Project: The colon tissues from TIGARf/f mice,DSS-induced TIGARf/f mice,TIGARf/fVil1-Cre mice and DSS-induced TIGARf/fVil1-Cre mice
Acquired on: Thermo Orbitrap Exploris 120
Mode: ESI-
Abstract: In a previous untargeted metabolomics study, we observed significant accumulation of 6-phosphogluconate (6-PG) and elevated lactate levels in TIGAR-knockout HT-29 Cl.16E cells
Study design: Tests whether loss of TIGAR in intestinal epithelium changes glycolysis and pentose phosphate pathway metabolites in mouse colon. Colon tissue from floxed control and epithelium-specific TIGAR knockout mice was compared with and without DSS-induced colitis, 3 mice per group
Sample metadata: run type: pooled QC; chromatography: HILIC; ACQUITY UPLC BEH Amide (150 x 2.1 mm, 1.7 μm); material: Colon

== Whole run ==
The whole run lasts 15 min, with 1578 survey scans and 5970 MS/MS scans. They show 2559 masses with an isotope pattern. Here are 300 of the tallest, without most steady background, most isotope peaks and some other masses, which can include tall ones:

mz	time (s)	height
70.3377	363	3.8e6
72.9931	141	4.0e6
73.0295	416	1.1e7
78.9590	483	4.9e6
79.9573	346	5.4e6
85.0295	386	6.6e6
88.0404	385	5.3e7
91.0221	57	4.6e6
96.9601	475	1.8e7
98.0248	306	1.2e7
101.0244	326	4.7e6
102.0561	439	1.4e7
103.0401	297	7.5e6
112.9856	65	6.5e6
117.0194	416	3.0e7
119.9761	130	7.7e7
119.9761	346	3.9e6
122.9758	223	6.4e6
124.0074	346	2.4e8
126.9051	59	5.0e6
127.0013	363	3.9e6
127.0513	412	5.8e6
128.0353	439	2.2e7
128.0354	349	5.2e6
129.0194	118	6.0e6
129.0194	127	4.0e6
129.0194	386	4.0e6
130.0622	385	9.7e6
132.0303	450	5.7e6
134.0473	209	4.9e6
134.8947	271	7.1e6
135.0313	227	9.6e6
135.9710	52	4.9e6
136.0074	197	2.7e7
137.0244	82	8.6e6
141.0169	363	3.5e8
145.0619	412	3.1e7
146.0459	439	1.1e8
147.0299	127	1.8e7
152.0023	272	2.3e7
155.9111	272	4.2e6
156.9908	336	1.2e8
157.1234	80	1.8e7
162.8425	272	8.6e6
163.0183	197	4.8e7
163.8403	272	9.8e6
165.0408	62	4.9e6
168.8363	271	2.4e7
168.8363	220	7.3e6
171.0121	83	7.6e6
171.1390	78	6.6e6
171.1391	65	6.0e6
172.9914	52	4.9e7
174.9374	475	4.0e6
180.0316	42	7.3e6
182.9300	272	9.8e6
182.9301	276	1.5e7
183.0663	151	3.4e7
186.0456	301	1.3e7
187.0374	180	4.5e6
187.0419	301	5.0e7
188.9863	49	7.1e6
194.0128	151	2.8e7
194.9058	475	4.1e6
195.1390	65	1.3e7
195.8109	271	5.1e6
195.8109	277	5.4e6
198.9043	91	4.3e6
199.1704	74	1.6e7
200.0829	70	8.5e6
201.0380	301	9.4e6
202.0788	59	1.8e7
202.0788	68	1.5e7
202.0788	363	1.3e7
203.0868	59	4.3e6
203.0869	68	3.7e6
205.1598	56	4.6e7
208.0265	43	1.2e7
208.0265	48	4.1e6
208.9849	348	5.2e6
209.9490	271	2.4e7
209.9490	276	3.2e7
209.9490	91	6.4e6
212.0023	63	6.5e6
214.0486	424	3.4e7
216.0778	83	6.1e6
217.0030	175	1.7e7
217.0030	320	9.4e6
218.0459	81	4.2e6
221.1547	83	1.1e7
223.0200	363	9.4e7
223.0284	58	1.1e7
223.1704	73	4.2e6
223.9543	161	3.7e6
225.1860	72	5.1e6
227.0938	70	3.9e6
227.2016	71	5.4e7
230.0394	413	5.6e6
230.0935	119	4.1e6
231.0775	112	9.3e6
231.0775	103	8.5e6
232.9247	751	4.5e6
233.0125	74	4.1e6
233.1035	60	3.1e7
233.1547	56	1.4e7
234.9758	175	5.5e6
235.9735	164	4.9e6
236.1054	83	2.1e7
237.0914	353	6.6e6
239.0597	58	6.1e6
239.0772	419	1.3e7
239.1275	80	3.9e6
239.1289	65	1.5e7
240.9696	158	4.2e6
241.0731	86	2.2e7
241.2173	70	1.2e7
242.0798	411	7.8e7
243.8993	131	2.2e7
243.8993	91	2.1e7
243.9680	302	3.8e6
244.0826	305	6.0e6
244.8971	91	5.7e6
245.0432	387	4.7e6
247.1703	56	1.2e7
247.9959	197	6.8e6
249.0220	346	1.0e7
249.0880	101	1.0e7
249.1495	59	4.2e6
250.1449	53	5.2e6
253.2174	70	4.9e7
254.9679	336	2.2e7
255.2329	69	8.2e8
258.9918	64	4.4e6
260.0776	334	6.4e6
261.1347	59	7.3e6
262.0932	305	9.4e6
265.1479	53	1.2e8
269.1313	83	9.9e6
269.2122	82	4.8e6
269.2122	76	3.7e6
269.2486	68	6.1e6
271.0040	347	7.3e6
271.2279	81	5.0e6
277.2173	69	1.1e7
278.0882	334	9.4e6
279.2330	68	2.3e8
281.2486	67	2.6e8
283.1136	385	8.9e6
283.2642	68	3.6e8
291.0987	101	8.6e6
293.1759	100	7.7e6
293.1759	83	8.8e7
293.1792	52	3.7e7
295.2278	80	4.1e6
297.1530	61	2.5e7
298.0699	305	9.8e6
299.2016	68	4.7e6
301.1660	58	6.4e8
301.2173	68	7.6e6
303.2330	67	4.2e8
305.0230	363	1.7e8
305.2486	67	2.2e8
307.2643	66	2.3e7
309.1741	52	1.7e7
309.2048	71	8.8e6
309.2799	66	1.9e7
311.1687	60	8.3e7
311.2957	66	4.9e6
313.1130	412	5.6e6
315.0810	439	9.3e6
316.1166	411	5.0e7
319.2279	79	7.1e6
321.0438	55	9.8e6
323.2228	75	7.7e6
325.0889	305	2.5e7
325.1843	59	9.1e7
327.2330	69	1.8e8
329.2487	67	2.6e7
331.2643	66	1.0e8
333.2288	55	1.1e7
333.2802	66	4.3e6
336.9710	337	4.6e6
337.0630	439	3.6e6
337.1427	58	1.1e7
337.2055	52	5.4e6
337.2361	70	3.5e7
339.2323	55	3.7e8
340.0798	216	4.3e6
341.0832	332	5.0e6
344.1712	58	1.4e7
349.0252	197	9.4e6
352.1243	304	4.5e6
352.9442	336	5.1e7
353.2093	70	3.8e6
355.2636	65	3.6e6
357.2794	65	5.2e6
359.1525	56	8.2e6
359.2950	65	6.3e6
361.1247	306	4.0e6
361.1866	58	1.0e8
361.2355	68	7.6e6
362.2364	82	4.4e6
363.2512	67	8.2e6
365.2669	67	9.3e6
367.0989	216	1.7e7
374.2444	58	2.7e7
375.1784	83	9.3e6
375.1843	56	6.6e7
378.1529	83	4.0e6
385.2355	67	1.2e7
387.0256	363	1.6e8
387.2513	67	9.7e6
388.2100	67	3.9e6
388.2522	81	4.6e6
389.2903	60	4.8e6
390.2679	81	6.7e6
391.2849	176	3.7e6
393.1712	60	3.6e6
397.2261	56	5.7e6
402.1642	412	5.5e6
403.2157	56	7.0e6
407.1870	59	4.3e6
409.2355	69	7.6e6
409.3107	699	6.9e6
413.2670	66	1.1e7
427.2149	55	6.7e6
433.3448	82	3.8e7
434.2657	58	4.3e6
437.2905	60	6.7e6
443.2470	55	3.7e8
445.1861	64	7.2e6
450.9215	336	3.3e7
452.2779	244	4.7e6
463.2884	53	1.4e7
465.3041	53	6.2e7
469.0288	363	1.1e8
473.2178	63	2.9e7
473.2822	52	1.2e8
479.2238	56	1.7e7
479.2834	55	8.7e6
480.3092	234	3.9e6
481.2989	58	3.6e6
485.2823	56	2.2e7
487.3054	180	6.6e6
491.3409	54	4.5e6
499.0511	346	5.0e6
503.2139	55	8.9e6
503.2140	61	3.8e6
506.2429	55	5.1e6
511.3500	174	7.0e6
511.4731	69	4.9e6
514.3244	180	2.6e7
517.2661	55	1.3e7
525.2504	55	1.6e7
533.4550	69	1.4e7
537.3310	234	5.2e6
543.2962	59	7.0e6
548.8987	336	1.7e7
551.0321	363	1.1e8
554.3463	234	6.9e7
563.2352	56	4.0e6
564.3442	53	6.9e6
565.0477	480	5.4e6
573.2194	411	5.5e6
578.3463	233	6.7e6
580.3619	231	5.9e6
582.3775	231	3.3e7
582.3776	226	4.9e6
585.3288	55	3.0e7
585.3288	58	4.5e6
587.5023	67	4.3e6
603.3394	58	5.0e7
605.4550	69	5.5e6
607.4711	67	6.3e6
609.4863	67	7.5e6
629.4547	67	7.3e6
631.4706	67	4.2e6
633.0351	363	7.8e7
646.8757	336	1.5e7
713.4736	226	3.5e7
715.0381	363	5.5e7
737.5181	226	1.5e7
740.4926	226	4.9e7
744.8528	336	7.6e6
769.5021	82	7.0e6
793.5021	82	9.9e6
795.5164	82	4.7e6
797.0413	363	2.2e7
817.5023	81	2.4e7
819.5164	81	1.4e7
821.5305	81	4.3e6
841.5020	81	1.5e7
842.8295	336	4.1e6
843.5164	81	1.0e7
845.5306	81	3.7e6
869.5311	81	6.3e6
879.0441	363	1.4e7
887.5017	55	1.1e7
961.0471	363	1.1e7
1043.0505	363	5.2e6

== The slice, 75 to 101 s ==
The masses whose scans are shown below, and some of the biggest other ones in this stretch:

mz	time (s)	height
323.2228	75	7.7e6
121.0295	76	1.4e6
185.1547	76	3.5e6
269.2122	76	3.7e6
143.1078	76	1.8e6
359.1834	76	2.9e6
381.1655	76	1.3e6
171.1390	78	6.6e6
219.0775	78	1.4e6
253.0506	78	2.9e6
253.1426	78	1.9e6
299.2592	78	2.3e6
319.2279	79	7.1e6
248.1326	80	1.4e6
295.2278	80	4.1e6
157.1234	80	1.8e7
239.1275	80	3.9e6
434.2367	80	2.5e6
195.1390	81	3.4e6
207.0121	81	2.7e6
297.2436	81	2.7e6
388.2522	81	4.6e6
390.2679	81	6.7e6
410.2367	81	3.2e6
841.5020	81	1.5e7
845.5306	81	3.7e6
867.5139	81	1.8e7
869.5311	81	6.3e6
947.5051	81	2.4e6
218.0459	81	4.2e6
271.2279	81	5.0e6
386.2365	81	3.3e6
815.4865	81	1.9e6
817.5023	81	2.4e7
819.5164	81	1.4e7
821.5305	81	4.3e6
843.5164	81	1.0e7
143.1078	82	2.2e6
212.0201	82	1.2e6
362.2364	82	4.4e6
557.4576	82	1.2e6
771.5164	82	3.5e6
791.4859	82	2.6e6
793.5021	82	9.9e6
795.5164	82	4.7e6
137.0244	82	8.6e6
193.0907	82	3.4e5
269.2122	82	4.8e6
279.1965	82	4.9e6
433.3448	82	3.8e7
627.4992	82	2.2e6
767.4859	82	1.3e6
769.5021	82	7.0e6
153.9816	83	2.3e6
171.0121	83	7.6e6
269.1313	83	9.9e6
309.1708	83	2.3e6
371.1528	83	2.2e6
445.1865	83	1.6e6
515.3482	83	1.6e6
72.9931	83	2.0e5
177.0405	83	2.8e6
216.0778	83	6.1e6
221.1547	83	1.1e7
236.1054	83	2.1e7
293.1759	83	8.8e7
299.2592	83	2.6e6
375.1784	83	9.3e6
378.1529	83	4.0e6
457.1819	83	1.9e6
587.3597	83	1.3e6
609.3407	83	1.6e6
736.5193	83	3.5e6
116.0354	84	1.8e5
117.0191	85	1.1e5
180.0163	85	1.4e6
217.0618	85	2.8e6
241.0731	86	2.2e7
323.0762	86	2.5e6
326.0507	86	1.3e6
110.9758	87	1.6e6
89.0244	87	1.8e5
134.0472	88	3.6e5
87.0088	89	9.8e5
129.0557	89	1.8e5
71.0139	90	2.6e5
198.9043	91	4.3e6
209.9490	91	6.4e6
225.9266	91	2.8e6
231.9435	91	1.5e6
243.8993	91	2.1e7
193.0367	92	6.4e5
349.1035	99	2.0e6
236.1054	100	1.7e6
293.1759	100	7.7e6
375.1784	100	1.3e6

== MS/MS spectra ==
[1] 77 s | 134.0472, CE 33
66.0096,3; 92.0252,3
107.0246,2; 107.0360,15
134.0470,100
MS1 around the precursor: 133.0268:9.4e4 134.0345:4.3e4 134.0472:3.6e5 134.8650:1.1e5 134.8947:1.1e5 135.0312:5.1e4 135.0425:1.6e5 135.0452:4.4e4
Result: Likely formula C5H5N5 ([M-H]-, ion C5H4N5-).
Annotated peaks: 134.0470 C5H4N5- (precursor); 107.0360 C4H3N4- (HCN lost); 92.0252 C4H2N3- (CH2N2 lost)
Possible structures for C5H5N5 [M-H]- (probability): 38% Adenine, Nc1nc[nH]c2ncnc1-2; 62% something else

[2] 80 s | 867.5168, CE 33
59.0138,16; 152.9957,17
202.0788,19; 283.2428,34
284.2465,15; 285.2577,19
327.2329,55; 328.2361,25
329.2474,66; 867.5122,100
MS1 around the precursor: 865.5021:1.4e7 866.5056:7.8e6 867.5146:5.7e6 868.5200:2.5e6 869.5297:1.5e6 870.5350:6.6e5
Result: Fragments are those of a phosphatidylglycerol (or its isomer BMP). Mass fits PG 22:5_22:6, C50H77O10P, as [M-H]-.
Annotated peaks: 867.5122 C50H76O10P- (precursor); 327.2329 C22H31O2-; 283.2428 C21H31-; 152.9957 C3H6O5P-; 59.0138 C2H3O2-

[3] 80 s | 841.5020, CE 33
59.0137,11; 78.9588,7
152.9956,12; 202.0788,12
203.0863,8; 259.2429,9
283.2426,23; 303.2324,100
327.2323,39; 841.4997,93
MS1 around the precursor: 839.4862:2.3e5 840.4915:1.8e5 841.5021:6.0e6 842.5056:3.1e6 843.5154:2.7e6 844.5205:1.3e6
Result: Fragments are those of a phosphatidylglycerol (or its isomer BMP). Mass fits PG 20:4_22:6, C48H75O10P, as [M-H]-. Double-bond positions are not determined.
Annotated peaks: 841.4997 C48H74O10P- (precursor); 327.2323 C22H31O2-; 303.2324 C20H31O2-; 283.2426 C21H31-; 259.2429 C19H31-; 152.9956 C3H6O5P-; 78.9588 O3P-; 59.0137 C2H3O2-

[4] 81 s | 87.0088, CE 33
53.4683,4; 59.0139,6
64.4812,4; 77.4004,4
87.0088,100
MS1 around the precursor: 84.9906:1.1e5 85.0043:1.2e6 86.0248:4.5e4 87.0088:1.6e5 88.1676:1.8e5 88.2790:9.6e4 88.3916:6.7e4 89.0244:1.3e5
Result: Composition C3H3O3-; not identified further. Possibly formed in the source.

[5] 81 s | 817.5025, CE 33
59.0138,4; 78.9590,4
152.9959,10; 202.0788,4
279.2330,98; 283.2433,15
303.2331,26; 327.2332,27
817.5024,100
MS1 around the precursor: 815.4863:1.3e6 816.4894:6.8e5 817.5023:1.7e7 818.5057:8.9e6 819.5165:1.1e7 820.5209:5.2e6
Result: Fragments are those of a phosphatidylglycerol (or its isomer BMP). Mass fits PG 40:8, C46H75O10P, as [M-H]-. Sum composition; the individual chains are not resolved.
Annotated peaks: 817.5024 C46H74O10P- (precursor); 327.2332 C22H31O2-; 303.2331 C20H31O2-; 283.2433 C21H31-; 279.2330 C18H31O2-; 152.9959 C3H6O5P-; 78.9590 O3P-; 59.0138 C2H3O2-

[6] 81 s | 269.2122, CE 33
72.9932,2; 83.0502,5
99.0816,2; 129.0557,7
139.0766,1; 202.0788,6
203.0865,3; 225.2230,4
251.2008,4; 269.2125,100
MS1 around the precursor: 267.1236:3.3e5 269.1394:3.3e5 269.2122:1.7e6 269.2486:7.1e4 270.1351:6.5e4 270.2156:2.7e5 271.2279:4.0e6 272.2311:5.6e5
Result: Composition C16H29O3-; not identified further. Likely class: Fatty Acyls.
Annotated peaks: 269.2125 C16H29O3- (precursor); 251.2008 C16H27O2- (H2O lost); 225.2230 C15H29O- (CO2 lost); 139.0766 C8H11O2-; 129.0557 C6H9O3-; 99.0816 C6H11O-; 83.0502 C5H7O-; 72.9932 C2HO3-

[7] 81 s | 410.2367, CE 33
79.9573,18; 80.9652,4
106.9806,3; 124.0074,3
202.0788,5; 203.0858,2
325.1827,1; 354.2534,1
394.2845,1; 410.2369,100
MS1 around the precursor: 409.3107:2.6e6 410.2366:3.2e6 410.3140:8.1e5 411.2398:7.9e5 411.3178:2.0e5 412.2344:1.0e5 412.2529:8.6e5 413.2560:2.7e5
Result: Tentatively the lipid FA 20:4 amide of taurine (C22H37NO4S, [M-H]-).
Annotated peaks: 410.2369 C22H36NO4S- (precursor); 124.0074 C2H6NO3S-; 106.9806 C2H3O3S-; 80.9652 HO3S-

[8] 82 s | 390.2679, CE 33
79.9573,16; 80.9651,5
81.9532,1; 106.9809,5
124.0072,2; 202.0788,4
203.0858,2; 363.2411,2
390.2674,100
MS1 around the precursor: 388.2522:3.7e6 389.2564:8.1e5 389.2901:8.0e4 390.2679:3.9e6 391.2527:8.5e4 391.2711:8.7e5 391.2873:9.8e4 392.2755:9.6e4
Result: Tentatively Tau-C18:0, CCCCCCCCCCCCCCCCCC(=O)NCCS(=O)(=O)O or a related isomer (C20H41NO4S, [M-H]-). Likely class: Fatty Acyls.
Annotated peaks: 390.2674 C20H40NO4S- (precursor); 124.0072 C2H6NO3S-; 106.9809 C2H3O3S-; 80.9651 HO3S-

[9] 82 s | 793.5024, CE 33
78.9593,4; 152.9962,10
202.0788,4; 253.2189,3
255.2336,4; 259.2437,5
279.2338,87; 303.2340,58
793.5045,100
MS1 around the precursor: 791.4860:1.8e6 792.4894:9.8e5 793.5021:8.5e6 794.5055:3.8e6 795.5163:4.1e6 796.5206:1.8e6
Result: The fragments point to phosphatidylglycerol (or its isomer BMP): PG 18:2_20:4, C44H75O10P, [M-H]-. Chain lengths come from the fragments; sn-positions and double-bond positions are open.
Annotated peaks: 793.5045 C44H74O10P- (precursor); 279.2338 C18H31O2-; 259.2437 C19H31-; 255.2336 C16H31O2-; 152.9962 C3H6O5P-; 78.9593 O3P-

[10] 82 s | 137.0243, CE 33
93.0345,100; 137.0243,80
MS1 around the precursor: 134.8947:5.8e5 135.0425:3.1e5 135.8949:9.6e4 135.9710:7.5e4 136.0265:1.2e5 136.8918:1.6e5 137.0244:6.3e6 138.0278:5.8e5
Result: Likely formula C7H6O3 ([M-H]-, ion C7H5O3-). A better scan would help confirm this.
Annotated peaks: 137.0243 C7H5O3- (precursor); 93.0345 C6H5O- (CO2 lost)
Possible structures for C7H6O3 [M-H]- (probability): 14% Salicylic acid, O=C(O)c1ccccc1O; 86% something else

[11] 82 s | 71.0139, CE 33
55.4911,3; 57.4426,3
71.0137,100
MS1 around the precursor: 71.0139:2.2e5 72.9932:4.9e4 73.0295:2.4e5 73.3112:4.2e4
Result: Composition C3H3O2-; not identified further. Another ion of the same compound would help confirm this.

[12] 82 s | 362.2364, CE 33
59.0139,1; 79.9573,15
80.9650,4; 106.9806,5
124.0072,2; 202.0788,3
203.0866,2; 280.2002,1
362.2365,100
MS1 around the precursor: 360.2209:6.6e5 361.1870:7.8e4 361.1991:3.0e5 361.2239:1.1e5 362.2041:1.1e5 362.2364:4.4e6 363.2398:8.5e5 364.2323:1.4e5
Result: Tentatively Tau-C16:0, CCCCCCCCCCCCCCCC(=O)NCCS(=O)(=O)O or a related isomer (C18H37NO4S, [M-H]-). Likely class: Fatty Acyls.
Annotated peaks: 362.2365 C18H36NO4S- (precursor); 124.0072 C2H6NO3S-; 106.9806 C2H3O3S-; 80.9650 HO3S-; 59.0139 C2H3O2-

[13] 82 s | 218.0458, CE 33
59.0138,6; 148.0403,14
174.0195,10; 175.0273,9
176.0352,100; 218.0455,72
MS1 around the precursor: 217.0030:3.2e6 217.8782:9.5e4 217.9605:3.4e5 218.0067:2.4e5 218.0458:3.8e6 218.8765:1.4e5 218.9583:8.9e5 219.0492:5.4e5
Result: Likely formula C11H9NO4 ([M-H]-, ion C11H8NO4-).
Annotated peaks: 218.0455 C11H8NO4- (precursor); 176.0352 C9H6NO3- (C2H2O lost); 148.0403 C8H6NO2- (C3H2O2 lost); 59.0138 C2H3O2-

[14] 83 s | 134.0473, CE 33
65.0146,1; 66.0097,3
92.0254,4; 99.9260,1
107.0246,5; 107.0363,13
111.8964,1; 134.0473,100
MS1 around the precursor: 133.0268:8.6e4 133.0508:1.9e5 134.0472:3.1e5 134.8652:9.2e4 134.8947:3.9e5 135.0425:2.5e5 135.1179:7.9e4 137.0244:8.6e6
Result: Likely formula C5H5N5 ([M-H]-, ion C5H4N5-).
Annotated peaks: 134.0473 C5H4N5- (precursor); 107.0363 C4H3N4- (HCN lost); 92.0254 C4H2N3- (CH2N2 lost); 65.0146 C3HN2- (C2H3N3 lost)
Possible structures for C5H5N5 [M-H]- (probability): 37% Adenine, Nc1nc[nH]c2ncnc1-2; 63% something else

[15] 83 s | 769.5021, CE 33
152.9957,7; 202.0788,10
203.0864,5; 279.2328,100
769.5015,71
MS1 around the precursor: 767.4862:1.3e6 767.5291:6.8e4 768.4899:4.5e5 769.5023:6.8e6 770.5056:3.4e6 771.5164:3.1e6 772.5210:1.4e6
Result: [M-H]- of PG 18:2_18:2, C42H75O10P (rule-based lipid annotation).
Annotated peaks: 769.5015 C42H74O10P- (precursor); 279.2328 C18H31O2-; 152.9957 C3H6O5P-

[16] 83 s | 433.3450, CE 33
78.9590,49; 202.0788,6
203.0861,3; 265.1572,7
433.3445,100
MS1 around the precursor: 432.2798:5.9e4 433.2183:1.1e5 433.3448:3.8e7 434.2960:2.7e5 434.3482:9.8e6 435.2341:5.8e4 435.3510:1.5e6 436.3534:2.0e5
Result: Likely formula C24H51O4P ([M-H]-, ion C24H50O4P-). Likely class: Organic phosphoric acids and derivatives.
Annotated peaks: 433.3445 C24H50O4P- (precursor); 265.1572 C12H26O4P-; 78.9590 O3P-
Possible structures for C24H51O4P [M-H]- (probability): 44% didodecyl hydrogen phosphate, CCCCCCCCCCCCOP(=O)(O)OCCCCCCCCCCCC; 10% bis(2-butyloctyl) hydrogen phosphate, CCCCCCC(CCCC)COP(=O)(O)OCC(CCCC)CCCCCC; 8% bis(10-methylundecyl) hydrogen phosphate, CC(C)CCCCCCCCCOP(=O)(O)OCCCCCCCCCC(C)C; 4% Tris(2-ethylhexyl)phosphate, CCCCC(CC)COP(=O)(OCC(CC)CCCC)OCC(CC)CCCC; 34% something else

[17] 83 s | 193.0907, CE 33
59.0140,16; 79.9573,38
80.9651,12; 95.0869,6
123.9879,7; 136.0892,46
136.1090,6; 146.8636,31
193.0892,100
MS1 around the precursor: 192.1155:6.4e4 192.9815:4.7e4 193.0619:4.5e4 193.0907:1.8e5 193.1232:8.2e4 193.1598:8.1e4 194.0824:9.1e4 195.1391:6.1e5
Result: Small ions: 59.0140 C2H3O2-. The spectrum may be mixed.

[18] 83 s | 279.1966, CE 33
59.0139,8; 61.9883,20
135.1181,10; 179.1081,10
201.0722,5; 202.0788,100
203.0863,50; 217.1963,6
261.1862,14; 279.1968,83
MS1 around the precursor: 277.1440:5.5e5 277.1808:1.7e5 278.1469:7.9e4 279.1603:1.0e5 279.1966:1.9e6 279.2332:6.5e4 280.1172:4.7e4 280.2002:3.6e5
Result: Composition C17H27O3-; not identified further. A better scan would help confirm this.

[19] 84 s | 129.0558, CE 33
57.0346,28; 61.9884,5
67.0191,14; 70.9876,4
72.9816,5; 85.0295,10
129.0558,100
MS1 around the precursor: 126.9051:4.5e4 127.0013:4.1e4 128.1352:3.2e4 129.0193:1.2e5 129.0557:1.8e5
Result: Composition C6H9O3-; not identified further.
Annotated peaks: 129.0558 C6H9O3- (precursor); 85.0295 C4H5O2- (C2H4O lost); 67.0191 C4H3O- (C2H6O2 lost); 57.0346 C3H5O- (C3H4O2 lost)

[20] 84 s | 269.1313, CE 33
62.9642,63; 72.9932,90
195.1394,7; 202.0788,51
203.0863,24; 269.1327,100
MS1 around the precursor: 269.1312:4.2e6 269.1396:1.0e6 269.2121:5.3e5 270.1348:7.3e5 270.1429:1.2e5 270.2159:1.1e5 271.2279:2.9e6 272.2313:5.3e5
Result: Ion formula probably C14H22O3P-.

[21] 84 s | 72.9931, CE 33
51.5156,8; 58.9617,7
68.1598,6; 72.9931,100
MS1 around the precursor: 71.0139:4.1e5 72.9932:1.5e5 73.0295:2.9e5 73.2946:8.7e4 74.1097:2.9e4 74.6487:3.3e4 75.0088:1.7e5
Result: Composition C2HO3-; not identified further. Possibly formed in the source. The spectrum may be mixed.

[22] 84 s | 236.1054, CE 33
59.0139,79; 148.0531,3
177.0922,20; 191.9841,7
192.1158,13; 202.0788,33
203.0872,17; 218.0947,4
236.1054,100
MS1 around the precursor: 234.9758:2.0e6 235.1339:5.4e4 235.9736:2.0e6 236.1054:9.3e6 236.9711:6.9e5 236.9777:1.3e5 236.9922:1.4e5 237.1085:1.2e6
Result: Losses from the precursor: CO2 to 192.1158. Small ions: 59.0139 C2H3O2-.

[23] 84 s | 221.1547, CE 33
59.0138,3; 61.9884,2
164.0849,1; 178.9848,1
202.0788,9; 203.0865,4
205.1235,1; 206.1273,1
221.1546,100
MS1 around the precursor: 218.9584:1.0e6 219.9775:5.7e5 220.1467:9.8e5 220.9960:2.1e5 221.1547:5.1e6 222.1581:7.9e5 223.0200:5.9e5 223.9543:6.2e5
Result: Composition C14H21O2-; not identified further. Possibly formed in the source.

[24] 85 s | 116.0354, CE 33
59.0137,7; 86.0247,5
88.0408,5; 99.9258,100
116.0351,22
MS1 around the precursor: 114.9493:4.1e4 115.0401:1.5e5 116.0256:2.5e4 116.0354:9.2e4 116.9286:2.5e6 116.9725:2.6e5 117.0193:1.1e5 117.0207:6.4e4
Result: Likely formula C4H7NO3 ([M-H]-, ion C4H6NO3-). Much of the strong signal is not assigned to this ion.

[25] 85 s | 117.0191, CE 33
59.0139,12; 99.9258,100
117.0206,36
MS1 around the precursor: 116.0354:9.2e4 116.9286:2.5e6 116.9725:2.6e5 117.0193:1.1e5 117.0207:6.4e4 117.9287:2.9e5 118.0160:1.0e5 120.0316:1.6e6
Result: Composition C4H5O4-; not identified further. The spectrum may be mixed.

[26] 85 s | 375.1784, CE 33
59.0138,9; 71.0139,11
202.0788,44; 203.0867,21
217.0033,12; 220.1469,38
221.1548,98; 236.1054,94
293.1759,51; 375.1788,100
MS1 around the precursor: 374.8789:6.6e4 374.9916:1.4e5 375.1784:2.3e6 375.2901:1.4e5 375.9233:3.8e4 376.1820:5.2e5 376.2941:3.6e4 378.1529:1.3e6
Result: Small ions: 71.0139 C3H3O2-, 59.0138 C2H3O2-.

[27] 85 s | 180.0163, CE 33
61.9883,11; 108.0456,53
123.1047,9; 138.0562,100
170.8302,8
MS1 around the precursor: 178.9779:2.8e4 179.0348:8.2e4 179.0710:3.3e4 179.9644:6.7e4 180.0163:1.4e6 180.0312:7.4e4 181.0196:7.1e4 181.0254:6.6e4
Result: Ion formula probably C5H2N5O3-. A better scan would help confirm this. Much of the strong signal is not assigned to this ion.

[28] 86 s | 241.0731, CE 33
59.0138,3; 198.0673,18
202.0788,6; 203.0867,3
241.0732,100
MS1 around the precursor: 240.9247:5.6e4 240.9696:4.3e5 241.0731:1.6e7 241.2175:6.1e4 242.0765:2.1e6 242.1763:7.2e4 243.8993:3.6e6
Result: Likely lumichrome, Cc1cc2nc3[nH]c(=O)[nH]c(=O)c3nc2cc1C (C12H10N4O2, [M-H]-). Likely class: Pteridines and derivatives.
Annotated peaks: 241.0732 C12H9N4O2- (precursor); 198.0673 C11H8N3O- (HNCO lost); 59.0138 C2H3O2-
Possible structures for C12H10N4O2 [M-H]- (probability): 87% lumichrome, Cc1cc2nc3[nH]c(=O)[nH]c(=O)c3nc2cc1C; 3% 8-benzyl-3,7-dihydropurine-2,6-dione, O=c1[nH]c(=O)c2[nH]c(Cc3ccccc3)nc2[nH]1; 10% something else

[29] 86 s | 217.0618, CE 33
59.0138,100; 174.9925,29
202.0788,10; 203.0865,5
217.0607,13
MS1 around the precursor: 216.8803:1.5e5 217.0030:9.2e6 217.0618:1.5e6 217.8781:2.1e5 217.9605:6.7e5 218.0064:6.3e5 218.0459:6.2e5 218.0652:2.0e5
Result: Ion formula probably C11H9N2O3-. The spectrum may be mixed.
Annotated peaks: 217.0607 C11H9N2O3- (precursor); 59.0138 C2H3O2-

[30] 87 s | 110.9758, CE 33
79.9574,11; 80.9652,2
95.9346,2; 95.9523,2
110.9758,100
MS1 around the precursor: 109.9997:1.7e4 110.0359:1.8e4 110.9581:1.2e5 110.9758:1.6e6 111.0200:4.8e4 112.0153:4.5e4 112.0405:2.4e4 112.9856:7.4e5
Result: Likely Methyl bisulfate, COS(=O)(=O)O (CH4O4S, [M-H]-). Likely class: Organic sulfuric acids and derivatives.
Annotated peaks: 110.9758 CH3O4S- (precursor); 80.9652 HO3S- (CH2O lost)
Possible structures for CH4O4S [M-H]- (probability): 81% Methyl bisulfate, COS(=O)(=O)O; 19% something else

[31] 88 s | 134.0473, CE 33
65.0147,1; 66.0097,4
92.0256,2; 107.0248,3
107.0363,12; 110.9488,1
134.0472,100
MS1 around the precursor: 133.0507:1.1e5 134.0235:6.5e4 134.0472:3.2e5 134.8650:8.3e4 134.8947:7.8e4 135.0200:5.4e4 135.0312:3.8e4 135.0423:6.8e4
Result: Likely formula C5H5N5 ([M-H]-, ion C5H4N5-).
Annotated peaks: 134.0472 C5H4N5- (precursor); 107.0363 C4H3N4- (HCN lost); 92.0256 C4H2N3- (CH2N2 lost); 65.0147 C3HN2- (C2H3N3 lost)
Possible structures for C5H5N5 [M-H]- (probability): 38% Adenine, Nc1nc[nH]c2ncnc1-2; 62% something else

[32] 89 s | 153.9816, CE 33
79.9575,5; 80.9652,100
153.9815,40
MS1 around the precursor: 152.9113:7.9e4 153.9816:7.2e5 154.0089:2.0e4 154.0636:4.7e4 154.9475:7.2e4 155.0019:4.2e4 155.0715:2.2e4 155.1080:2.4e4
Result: Tentatively 2-nitroethanesulfonic acid, O=[N+]([O-])CCS(=O)(=O)O or a related isomer (C2H5NO5S, [M-H]-). Likely class: Organic sulfonic acids and derivatives.
Annotated peaks: 153.9815 C2H4NO5S- (precursor); 80.9652 HO3S- (C2H3NO2 lost)
Possible structures for C2H5NO5S [M-H]- (probability): 47% 2-nitroethanesulfonic acid, O=[N+]([O-])CCS(=O)(=O)O; 53% something else

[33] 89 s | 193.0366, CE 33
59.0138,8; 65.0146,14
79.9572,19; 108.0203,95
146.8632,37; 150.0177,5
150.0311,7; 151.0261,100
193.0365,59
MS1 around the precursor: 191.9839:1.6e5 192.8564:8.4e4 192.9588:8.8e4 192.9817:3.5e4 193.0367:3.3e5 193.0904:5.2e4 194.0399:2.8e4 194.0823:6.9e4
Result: Likely formula C7H6N4O3 ([M-H]-, ion C7H5N4O3-). Likely class: Imidazopyrimidines.
Annotated peaks: 193.0365 C7H5N4O3- (precursor); 151.0261 C5H3N4O2- (C2H2O lost); 150.0311 C6H4N3O2- (HNCO lost); 108.0203 C4H2N3O- (C3H3NO2 lost); 65.0146 C3HN2-
Possible structures for C7H6N4O3 [M-H]- (probability): 18% 9-acetyl-3H-purine-2,6-dione, CC(=O)n1cnc2c(=O)[nH]c(=O)[nH]c21; 4% CC(=O)n1cnc2[nH]c(=O)[nH]c(=O)c21 (in silico); 78% something else

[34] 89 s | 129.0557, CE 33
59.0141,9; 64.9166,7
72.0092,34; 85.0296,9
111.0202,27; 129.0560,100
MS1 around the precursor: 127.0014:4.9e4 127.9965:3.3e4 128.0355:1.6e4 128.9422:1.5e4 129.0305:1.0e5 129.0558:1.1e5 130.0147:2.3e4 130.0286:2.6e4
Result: Composition C6H9O3-; not identified further. The spectrum may be mixed.

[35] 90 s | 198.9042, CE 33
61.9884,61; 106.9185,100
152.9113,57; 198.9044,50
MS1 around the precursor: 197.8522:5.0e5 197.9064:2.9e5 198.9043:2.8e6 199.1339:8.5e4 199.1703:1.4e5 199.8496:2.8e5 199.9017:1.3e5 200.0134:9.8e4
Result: Likely inorganic or metal-containing ion.

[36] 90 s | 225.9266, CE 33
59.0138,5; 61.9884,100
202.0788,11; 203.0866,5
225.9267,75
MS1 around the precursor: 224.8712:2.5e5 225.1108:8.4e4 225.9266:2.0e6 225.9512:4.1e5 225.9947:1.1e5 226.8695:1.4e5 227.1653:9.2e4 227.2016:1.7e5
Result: Formula candidates: C3H2BrFN3O3- 1.00.

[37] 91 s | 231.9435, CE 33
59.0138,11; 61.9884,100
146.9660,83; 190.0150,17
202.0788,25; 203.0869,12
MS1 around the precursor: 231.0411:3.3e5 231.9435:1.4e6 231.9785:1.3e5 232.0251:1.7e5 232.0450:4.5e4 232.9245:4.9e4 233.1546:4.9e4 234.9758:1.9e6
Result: Probably not a sample metabolite as such: salt cluster ion, N3O9Na2-.

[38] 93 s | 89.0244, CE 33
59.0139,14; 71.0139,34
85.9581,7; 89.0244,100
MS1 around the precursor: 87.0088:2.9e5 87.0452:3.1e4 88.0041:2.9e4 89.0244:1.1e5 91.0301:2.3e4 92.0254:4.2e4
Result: Likely formula C3H6O3 ([M-H]-, ion C3H5O3-). Likely class: Organooxygen compounds.
Annotated peaks: 89.0244 C3H5O3- (precursor); 71.0139 C3H3O2- (H2O lost); 59.0139 C2H3O2- (CH2O lost)

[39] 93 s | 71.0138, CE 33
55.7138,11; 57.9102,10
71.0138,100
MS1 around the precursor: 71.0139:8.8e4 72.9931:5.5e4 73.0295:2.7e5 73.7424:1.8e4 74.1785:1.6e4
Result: Composition C3H3O2-; not identified further. Another ion of the same compound would help confirm this.

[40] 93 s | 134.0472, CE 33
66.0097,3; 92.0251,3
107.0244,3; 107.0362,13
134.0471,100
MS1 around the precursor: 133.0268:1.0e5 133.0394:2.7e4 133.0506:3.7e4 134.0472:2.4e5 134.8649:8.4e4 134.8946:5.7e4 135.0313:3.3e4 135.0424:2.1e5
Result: Likely formula C5H5N5 ([M-H]-, ion C5H4N5-).
Annotated peaks: 134.0471 C5H4N5- (precursor); 107.0362 C4H3N4- (HCN lost); 92.0251 C4H2N3- (CH2N2 lost)
Possible structures for C5H5N5 [M-H]- (probability): 38% Adenine, Nc1nc[nH]c2ncnc1-2; 62% something else

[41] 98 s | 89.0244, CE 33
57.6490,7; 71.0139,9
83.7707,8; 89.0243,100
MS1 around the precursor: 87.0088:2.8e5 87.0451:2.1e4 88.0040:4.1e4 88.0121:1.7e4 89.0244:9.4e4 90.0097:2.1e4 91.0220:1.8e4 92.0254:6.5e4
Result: Composition C3H5O3-; not identified further. A better scan would help confirm this.

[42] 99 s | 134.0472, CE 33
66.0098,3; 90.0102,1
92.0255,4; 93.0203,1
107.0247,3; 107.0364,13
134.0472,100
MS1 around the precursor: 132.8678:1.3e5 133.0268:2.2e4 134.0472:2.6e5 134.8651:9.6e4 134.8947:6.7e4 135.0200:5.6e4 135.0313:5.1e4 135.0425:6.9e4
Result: Likely formula C5H5N5 ([M-H]-, ion C5H4N5-).
Annotated peaks: 134.0472 C5H4N5- (precursor); 107.0364 C4H3N4- (HCN lost); 92.0255 C4H2N3- (CH2N2 lost); 90.0102 C4N3- (CH4N2 lost)
Possible structures for C5H5N5 [M-H]- (probability): 38% Adenine, Nc1nc[nH]c2ncnc1-2; 62% something else

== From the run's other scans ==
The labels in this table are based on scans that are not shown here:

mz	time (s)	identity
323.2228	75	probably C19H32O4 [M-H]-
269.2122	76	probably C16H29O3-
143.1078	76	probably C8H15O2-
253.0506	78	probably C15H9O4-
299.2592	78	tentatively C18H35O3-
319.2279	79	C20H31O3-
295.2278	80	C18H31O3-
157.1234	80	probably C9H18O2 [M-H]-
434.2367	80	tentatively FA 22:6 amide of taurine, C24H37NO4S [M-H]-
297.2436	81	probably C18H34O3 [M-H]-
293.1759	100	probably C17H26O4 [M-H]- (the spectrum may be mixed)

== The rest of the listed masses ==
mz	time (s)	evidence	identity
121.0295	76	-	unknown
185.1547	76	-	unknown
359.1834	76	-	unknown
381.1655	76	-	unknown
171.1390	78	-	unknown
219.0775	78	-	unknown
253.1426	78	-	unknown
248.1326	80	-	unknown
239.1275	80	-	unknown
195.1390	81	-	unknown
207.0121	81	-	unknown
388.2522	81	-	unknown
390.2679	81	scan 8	tentatively Tau-C18:0 or an isomer, C20H41NO4S [M-H]-
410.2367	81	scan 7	tentatively FA 20:4 amide of taurine, C22H37NO4S [M-H]-
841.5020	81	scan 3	PG 20:4_22:6 or its isomer BMP, C48H75O10P [M-H]-
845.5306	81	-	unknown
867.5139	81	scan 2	PG 22:5_22:6 or its isomer BMP, C50H77O10P [M-H]-
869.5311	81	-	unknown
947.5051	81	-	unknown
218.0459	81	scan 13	probably C11H9NO4 [M-H]-
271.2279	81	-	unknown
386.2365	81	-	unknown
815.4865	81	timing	probably [M+Na-2H]- of the molecule that gives 793.5021 (PG 18:2_20:4 or its isomer BMP)
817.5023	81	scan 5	PG 40:8 or its isomer BMP, C46H75O10P [M-H]-
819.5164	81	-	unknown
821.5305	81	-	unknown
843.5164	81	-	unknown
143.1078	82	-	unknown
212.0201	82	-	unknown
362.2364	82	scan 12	tentatively Tau-C16:0 or an isomer, C18H37NO4S [M-H]-
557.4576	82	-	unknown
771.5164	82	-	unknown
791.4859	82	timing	probably [M+Na-2H]- of the molecule that gives 769.5021 (PG 18:2_18:2 or its isomer BMP)
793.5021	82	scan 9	PG 18:2_20:4 or its isomer BMP, C44H75O10P [M-H]-
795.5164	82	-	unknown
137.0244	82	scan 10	probably C7H6O3 [M-H]-
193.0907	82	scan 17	unknown
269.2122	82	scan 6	C16H29O3-
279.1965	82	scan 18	probably C17H27O3-
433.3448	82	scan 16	probably C24H51O4P [M-H]-
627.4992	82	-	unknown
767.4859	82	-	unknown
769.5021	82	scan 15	PG 18:2_18:2 or its isomer BMP, C42H75O10P [M-H]-
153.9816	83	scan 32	tentatively 2-nitroethanesulfonic acid or an isomer, C2H5NO5S [M-H]-
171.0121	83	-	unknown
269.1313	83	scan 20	tentatively C14H22O3P-
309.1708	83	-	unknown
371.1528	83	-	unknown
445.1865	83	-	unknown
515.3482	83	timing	probably [M-H+CH3COONa]- of the molecule that gives 433.3448 (C24H51O4P)
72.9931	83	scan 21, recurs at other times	probably C2HO3- (the spectrum may be mixed) (perhaps background, or a peak's tail)
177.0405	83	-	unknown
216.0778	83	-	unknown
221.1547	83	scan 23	probably C14H21O2-
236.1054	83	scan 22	unknown
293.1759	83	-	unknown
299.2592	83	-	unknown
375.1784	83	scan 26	unknown
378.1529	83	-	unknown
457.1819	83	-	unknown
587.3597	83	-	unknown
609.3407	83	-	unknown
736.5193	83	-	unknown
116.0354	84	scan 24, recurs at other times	probably C4H7NO3 [M-H]- (the spectrum may be mixed) (perhaps background, or a peak's tail)
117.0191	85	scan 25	probably C4H5O4- (the spectrum may be mixed)
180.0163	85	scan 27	tentatively C5H2N5O3- (the spectrum may be mixed)
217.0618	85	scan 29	tentatively C11H9N2O3- (the spectrum may be mixed)
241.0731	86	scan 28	likely lumichrome, C12H10N4O2 [M-H]-
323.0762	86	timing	probably [M-H+CH3COONa]- of the molecule that gives 241.0731 (likely lumichrome)
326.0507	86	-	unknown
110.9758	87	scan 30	likely Methyl bisulfate, CH4O4S [M-H]-
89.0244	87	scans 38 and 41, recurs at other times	probably C3H6O3 [M-H]- (perhaps background, or a peak's tail)
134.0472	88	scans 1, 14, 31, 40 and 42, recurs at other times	probably C5H5N5 [M-H]- (perhaps background, or a peak's tail)
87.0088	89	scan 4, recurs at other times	probably C3H3O3- (perhaps background, or a peak's tail)
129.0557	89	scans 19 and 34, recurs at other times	C6H9O3- (perhaps background, or a peak's tail)
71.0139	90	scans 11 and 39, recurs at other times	probably C3H3O2- (perhaps background, or a peak's tail)
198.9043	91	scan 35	probably an inorganic or metal-containing ion
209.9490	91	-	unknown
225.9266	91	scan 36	unknown
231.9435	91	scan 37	probably a salt cluster ion
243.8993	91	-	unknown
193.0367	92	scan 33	probably C7H6N4O3 [M-H]-
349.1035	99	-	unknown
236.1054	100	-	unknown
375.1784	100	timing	probably [M-H+CH3COONa]- of the molecule that gives 293.1759 (C17H26O4)

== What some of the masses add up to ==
- At 82 s, 2 masses probably come from one molecule, PG 18:2_20:4 or its isomer BMP (C44H75O10P): 793.5021 [M-H]- and 815.4865 [M+Na-2H]-.
- At 82 s, 2 masses probably come from one molecule, PG 18:2_18:2 or its isomer BMP (C42H75O10P): 769.5021 [M-H]- and 791.4859 [M+Na-2H]-.
- At 82 s, 2 masses probably come from one molecule, C24H51O4P: 433.3448 [M-H]- and 515.3482 [M-H+CH3COONa]-.
- At 86 s, 2 masses probably come from one molecule, likely lumichrome (C12H10N4O2): 241.0731 [M-H]- and 323.0762 [M-H+CH3COONa]-.
- At 100 s, 2 masses probably come from one molecule, C17H26O4: 293.1759 [M-H]- and 375.1784 [M-H+CH3COONa]-.